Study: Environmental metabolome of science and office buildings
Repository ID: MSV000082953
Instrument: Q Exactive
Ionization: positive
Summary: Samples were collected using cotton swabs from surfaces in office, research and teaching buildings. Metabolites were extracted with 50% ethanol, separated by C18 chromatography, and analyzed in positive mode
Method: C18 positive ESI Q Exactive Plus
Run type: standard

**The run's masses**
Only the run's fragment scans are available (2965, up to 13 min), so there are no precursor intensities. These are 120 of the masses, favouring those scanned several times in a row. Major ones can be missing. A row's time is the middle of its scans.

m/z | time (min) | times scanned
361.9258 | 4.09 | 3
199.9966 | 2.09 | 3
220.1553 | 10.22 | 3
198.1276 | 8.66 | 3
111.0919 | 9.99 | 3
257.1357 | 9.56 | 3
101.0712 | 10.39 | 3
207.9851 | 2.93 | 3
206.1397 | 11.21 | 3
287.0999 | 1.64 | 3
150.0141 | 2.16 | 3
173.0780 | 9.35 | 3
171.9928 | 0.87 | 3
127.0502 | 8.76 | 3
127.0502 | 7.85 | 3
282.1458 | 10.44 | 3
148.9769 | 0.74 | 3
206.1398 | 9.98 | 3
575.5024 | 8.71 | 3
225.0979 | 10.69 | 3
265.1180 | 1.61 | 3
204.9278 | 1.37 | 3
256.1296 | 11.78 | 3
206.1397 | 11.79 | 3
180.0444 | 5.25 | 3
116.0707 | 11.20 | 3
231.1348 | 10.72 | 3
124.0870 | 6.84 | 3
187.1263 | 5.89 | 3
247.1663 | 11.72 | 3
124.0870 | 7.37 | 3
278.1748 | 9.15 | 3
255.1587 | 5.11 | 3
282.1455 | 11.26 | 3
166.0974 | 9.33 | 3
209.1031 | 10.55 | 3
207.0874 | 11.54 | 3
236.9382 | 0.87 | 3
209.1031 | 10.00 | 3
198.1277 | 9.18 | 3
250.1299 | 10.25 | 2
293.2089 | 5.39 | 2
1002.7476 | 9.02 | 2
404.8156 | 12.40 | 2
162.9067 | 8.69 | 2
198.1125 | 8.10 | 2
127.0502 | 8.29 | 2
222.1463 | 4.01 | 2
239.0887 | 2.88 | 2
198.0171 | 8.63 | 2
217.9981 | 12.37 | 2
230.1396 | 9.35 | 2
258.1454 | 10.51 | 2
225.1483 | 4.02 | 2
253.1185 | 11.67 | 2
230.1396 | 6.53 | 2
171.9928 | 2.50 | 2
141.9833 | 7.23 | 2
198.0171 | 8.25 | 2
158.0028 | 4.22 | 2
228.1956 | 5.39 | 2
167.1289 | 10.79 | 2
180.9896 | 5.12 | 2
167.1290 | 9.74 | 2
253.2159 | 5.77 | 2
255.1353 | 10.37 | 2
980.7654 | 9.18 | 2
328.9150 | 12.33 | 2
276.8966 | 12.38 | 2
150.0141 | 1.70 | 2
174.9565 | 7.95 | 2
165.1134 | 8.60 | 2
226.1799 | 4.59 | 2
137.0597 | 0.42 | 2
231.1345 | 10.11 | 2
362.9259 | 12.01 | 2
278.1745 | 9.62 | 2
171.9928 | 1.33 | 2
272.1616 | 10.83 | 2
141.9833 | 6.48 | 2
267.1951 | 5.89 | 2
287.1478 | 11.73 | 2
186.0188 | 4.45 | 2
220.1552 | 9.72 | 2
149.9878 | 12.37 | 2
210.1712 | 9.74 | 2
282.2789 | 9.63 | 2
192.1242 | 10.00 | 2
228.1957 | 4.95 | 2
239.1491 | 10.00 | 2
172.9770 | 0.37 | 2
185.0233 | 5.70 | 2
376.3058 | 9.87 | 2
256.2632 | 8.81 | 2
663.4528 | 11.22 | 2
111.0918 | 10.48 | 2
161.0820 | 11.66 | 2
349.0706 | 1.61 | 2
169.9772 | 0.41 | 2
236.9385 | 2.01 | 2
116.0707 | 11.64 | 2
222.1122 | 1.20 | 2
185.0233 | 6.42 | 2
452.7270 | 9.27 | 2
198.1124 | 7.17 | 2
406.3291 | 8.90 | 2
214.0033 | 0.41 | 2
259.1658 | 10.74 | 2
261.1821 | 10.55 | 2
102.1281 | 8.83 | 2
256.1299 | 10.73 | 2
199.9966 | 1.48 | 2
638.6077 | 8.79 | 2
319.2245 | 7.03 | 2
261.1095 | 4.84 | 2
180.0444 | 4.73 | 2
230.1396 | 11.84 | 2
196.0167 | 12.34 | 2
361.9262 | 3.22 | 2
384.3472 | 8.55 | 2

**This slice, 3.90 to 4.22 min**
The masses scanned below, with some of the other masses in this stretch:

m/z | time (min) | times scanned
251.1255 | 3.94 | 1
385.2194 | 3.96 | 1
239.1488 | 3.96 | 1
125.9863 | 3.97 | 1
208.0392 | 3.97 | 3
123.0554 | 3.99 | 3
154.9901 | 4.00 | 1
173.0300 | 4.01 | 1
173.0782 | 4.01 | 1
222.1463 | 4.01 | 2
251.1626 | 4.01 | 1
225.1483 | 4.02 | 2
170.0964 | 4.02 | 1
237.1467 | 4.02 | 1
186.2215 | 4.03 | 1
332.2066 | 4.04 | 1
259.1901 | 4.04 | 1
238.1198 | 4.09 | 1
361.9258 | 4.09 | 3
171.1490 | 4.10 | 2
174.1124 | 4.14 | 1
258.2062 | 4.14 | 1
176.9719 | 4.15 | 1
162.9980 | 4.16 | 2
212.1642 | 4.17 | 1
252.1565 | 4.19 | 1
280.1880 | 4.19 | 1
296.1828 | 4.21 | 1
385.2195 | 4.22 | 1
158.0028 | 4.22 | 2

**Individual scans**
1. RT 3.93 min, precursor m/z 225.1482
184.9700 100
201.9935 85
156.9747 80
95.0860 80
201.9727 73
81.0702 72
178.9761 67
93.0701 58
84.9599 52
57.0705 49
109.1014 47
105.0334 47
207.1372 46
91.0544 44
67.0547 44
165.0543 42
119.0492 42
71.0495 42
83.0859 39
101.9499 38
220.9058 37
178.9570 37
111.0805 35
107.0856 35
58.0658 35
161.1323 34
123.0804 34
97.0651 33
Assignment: Ion C13H21O3+, likely [M+H]+ of C13H20O3; structure open. Estimated probability 0.94.
Peaks: 161.1323 C12H17+ (loss of CH2O2 + H2O); 123.0804 C8H11O+ (loss of C5H10O2); 119.0492 C8H7O+; 111.0805 C7H11O+ (loss of C6H10O2); 109.1014 C8H13+ (loss of C5H8O3); 107.0856 C8H11+ (loss of C5H10O3); 105.0334 C7H5O+; 97.0651 C6H9O+ (loss of C7H12O2); 95.0860 C7H11+ (loss of C6H10O3); 93.0701 C7H9+ (loss of C6H12O3); 91.0544 C7H7+ (loss of C6H14O3); 83.0859 C6H11+ (loss of C7H10O3); 81.0702 C6H9+ (loss of C7H12O3); 71.0495 C4H7O+ (loss of C9H14O2); 67.0547 C5H7+ (loss of C8H14O3); 57.0705 C4H9+ (loss of C9H12O3)
Ranked candidates for C13H20O3 [M+H]+: Methyl jasmonate, CCC=CCC1C(=O)CCC1CC(=O)OC 0.06; 3-heptyl-3,6-dihydro-1H-furo[3,4-c]furan-4-one, CCCCCCCC1OCC2=C1C(=O)OC2 0.04; other 0.90

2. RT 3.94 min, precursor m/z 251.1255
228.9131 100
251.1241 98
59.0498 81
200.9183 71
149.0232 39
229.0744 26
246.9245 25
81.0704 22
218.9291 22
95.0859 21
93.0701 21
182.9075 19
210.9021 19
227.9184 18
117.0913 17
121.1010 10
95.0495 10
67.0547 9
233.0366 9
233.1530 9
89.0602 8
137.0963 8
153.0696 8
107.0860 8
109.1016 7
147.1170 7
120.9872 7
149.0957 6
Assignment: Fragments with one fitting formula: 137.0963 C9H13O+, 121.1010 C9H13+, 117.0913 C6H13O2+, 109.1016 C8H13+, 107.0860 C8H11+, 95.0859 C7H11+, 95.0495 C6H7O+, 93.0701 C7H9+, 89.0602 C4H9O2+, 81.0704 C6H9+, 67.0547 C5H7+, 59.0498 C3H7O+.

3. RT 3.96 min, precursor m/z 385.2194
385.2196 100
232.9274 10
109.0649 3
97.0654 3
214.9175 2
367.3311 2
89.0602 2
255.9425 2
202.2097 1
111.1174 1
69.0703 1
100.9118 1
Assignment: Tentative composition C18H34NaO7+. This ion alone may not settle the call.

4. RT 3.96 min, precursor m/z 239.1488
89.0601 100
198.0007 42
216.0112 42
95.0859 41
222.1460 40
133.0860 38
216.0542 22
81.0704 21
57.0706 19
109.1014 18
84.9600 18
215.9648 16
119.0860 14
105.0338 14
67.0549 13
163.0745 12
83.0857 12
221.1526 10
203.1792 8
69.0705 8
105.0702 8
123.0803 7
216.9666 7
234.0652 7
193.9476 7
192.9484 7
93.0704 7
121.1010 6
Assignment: Tentatively pentaethylene glycol, OCCOCCOCCOCCOCCO (C10H22O6, [M+H]+). Estimated probability 0.64.
Peaks: 133.0860 C6H13O3+ (loss of C4H10O3); 123.0803 C8H11O+; 121.1010 C9H13+; 119.0860 C9H11+; 109.1014 C8H13+; 105.0702 C8H9+; 105.0338 C7H5O+; 95.0859 C7H11+; 93.0704 C7H9+; 89.0601 C4H9O2+ (loss of C6H14O4); 83.0857 C6H11+; 81.0704 C6H9+; 69.0705 C5H9+; 67.0549 C5H7+; 57.0706 C4H9+ (loss of C6H14O6)
Ranked candidates for C10H22O6 [M+H]+: pentaethylene glycol, OCCOCCOCCOCCOCCO 0.64; other 0.36

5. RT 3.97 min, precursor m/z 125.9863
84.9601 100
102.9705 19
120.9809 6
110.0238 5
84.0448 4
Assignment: Probably not a sample metabolite as such: calcium adduct ion, CaC3H4NO2+. Estimated probability 0.65.

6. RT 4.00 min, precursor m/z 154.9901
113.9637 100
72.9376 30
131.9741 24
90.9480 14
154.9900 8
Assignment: Likely inorganic or metal-containing ion. Estimated probability 0.80.

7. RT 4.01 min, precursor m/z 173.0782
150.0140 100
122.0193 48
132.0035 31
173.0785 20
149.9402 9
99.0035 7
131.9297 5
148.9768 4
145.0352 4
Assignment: Tentative composition C6H14NaO4+. This spectrum alone may not be enough to confirm it. Some main peaks are unassigned, so the spectrum may be mixed.

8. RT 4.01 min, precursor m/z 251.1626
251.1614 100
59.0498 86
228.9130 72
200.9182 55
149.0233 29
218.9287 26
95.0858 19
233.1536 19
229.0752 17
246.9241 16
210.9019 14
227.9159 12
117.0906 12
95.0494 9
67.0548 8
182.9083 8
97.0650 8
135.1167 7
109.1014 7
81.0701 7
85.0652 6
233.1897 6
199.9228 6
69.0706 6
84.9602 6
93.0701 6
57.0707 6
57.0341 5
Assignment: Neutral losses: H2O to 233.1536. Fragments with one fitting formula: 135.1167 C10H15+, 109.1014 C8H13+, 97.0650 C6H9O+, 95.0858 C7H11+, 95.0494 C6H7O+, 93.0701 C7H9+, 85.0652 C5H9O+, 81.0701 C6H9+, 69.0706 C5H9+, 67.0548 C5H7+, 59.0498 C3H7O+, 57.0707 C4H9+, 57.0341 C3H5O+.

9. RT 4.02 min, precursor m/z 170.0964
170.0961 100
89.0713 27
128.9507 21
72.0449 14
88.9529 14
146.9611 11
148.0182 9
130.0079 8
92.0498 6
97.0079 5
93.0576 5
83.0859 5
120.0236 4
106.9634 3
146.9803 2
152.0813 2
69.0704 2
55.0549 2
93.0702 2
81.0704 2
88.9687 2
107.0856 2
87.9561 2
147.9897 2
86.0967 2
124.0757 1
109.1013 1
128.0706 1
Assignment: Tentative composition C12H12N+.

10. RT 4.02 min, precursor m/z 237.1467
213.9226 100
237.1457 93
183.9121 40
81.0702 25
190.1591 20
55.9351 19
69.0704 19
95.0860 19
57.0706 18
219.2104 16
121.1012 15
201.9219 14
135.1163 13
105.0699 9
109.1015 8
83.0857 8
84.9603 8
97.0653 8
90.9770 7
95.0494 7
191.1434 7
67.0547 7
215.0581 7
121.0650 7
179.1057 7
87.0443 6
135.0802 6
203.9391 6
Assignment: Tentative composition C12H22NaO3+. This scan alone may not settle the call.

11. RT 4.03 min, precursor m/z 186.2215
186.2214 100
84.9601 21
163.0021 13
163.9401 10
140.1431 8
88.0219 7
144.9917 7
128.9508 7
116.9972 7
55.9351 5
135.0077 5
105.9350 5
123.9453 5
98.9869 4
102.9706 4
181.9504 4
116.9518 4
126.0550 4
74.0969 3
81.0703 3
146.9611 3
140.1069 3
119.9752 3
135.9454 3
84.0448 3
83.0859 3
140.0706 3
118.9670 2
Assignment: Tentative composition C12H28N+.

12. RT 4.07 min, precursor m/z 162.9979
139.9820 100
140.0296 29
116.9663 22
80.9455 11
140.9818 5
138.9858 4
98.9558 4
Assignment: Likely inorganic or metal-containing ion. Estimated probability 0.80.

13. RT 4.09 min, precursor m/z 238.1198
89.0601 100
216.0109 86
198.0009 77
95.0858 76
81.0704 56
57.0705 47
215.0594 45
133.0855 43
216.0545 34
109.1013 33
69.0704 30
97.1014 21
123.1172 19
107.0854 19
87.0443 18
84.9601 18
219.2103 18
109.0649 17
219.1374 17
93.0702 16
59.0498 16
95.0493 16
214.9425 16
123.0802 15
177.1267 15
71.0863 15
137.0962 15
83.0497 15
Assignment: Neutral losses: C2H8NO4P to 97.1014. Fragments with one fitting formula: 123.1172 C9H15+, 109.1013 C8H13+, 107.0854 C8H11+, 97.1014 C7H13+, 95.0858 C7H11+, 95.0493 C6H7O+, 93.0702 C7H9+, 89.0601 C4H9O2+, 87.0443 C4H7O2+, 83.0497 C5H7O+, 81.0704 C6H9+, 71.0863 C5H11+, 69.0704 C5H9+, 59.0498 C3H7O+, 57.0705 C4H9+. Possible markers: 89.0601 (polyethylene glycol unit).

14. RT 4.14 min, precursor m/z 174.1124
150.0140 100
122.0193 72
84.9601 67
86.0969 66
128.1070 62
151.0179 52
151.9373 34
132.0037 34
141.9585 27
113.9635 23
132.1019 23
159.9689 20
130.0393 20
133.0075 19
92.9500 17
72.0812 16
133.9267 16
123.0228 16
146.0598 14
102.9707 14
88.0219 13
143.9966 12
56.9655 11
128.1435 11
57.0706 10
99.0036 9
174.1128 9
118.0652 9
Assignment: Ion C8H16NO3+, likely [M+H]+ of C8H15NO3; structure open. Some main peaks are unassigned, so the spectrum may be mixed.

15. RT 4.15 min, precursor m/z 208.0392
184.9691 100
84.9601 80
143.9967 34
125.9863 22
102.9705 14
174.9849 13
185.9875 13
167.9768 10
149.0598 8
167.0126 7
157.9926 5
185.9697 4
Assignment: Probably not a sample metabolite as such: calcium adduct ion, CaC7H10N3O2+. Estimated probability 0.66.

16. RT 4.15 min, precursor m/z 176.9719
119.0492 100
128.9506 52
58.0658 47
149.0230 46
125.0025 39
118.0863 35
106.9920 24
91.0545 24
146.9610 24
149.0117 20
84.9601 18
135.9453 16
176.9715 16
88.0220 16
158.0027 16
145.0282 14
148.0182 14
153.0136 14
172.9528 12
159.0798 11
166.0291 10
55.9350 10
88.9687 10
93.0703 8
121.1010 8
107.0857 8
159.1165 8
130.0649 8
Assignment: Neutral losses: CH2O to 146.9610.

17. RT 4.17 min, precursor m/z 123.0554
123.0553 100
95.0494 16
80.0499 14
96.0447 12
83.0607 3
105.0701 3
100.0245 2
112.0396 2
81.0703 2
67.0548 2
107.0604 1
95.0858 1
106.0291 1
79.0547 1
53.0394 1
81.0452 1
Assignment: Ion formula C6H7N2O+; adduct and structure open. Estimated probability 1.00. Likely class: Pyridines and derivatives.
Peaks: 123.0553 precursor; 106.0291 C6H4NO+ (loss of NH3); 96.0447 C5H6NO+ (loss of HCN); 81.0452 C4H5N2+ (loss of C2H2O); 80.0499 C5H6N+ (loss of HNCO); 67.0548 C5H7+ (loss of CN2O); 53.0394 C4H5+ (loss of C2H2N2O)

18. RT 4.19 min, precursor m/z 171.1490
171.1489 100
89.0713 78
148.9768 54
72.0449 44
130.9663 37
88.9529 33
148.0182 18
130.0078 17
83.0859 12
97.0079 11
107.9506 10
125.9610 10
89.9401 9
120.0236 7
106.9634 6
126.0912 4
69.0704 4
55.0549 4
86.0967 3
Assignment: Tentatively 3-Cyclohexyl-1,1-dimethylurea, CN(C)C(=O)NC1CCCCC1 (C9H18N2O, [M+H]+).

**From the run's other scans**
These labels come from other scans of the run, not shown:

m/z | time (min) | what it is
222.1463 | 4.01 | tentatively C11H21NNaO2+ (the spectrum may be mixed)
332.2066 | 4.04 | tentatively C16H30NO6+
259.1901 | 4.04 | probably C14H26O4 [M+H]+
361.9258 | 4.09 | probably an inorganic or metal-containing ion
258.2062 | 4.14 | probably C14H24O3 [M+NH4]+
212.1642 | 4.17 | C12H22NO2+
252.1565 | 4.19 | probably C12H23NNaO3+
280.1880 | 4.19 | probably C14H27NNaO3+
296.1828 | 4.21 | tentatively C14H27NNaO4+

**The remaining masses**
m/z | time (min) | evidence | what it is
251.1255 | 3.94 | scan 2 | not assigned
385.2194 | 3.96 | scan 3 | tentatively C18H34NaO7+
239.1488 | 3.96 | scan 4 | tentatively pentaethylene glycol, C10H22O6 [M+H]+, usually a lab contaminant
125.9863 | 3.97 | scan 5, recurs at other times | probably a calcium adduct ion (perhaps background, or a peak's tail)
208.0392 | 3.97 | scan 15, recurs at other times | probably a calcium adduct ion (perhaps background, or a peak's tail)
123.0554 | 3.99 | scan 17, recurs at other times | C6H7N2O+ (perhaps background, or a peak's tail)
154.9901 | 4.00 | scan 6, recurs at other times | probably an inorganic or metal-containing ion (perhaps background, or a peak's tail)
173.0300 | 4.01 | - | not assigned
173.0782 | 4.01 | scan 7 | tentatively C6H14NaO4+ (the spectrum may be mixed)
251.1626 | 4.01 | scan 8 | not assigned
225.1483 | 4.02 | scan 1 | probably C13H20O3 [M+H]+
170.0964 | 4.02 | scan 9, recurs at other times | tentatively C12H12N+ (perhaps background, or a peak's tail)
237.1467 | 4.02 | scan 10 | tentatively C12H22NaO3+
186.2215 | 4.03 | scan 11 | tentatively C12H28N+
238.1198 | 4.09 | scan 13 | not assigned
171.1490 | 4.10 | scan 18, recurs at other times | tentatively 3-Cyclohexyl-1,1-dimethylurea, C9H18N2O [M+H]+ (perhaps background, or a peak's tail)
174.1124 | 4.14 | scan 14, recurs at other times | probably C8H15NO3 [M+H]+ (the spectrum may be mixed) (perhaps background, or a peak's tail)
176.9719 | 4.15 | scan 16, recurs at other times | not assigned (perhaps background, or a peak's tail)
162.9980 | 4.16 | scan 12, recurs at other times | probably an inorganic or metal-containing ion (perhaps background, or a peak's tail)
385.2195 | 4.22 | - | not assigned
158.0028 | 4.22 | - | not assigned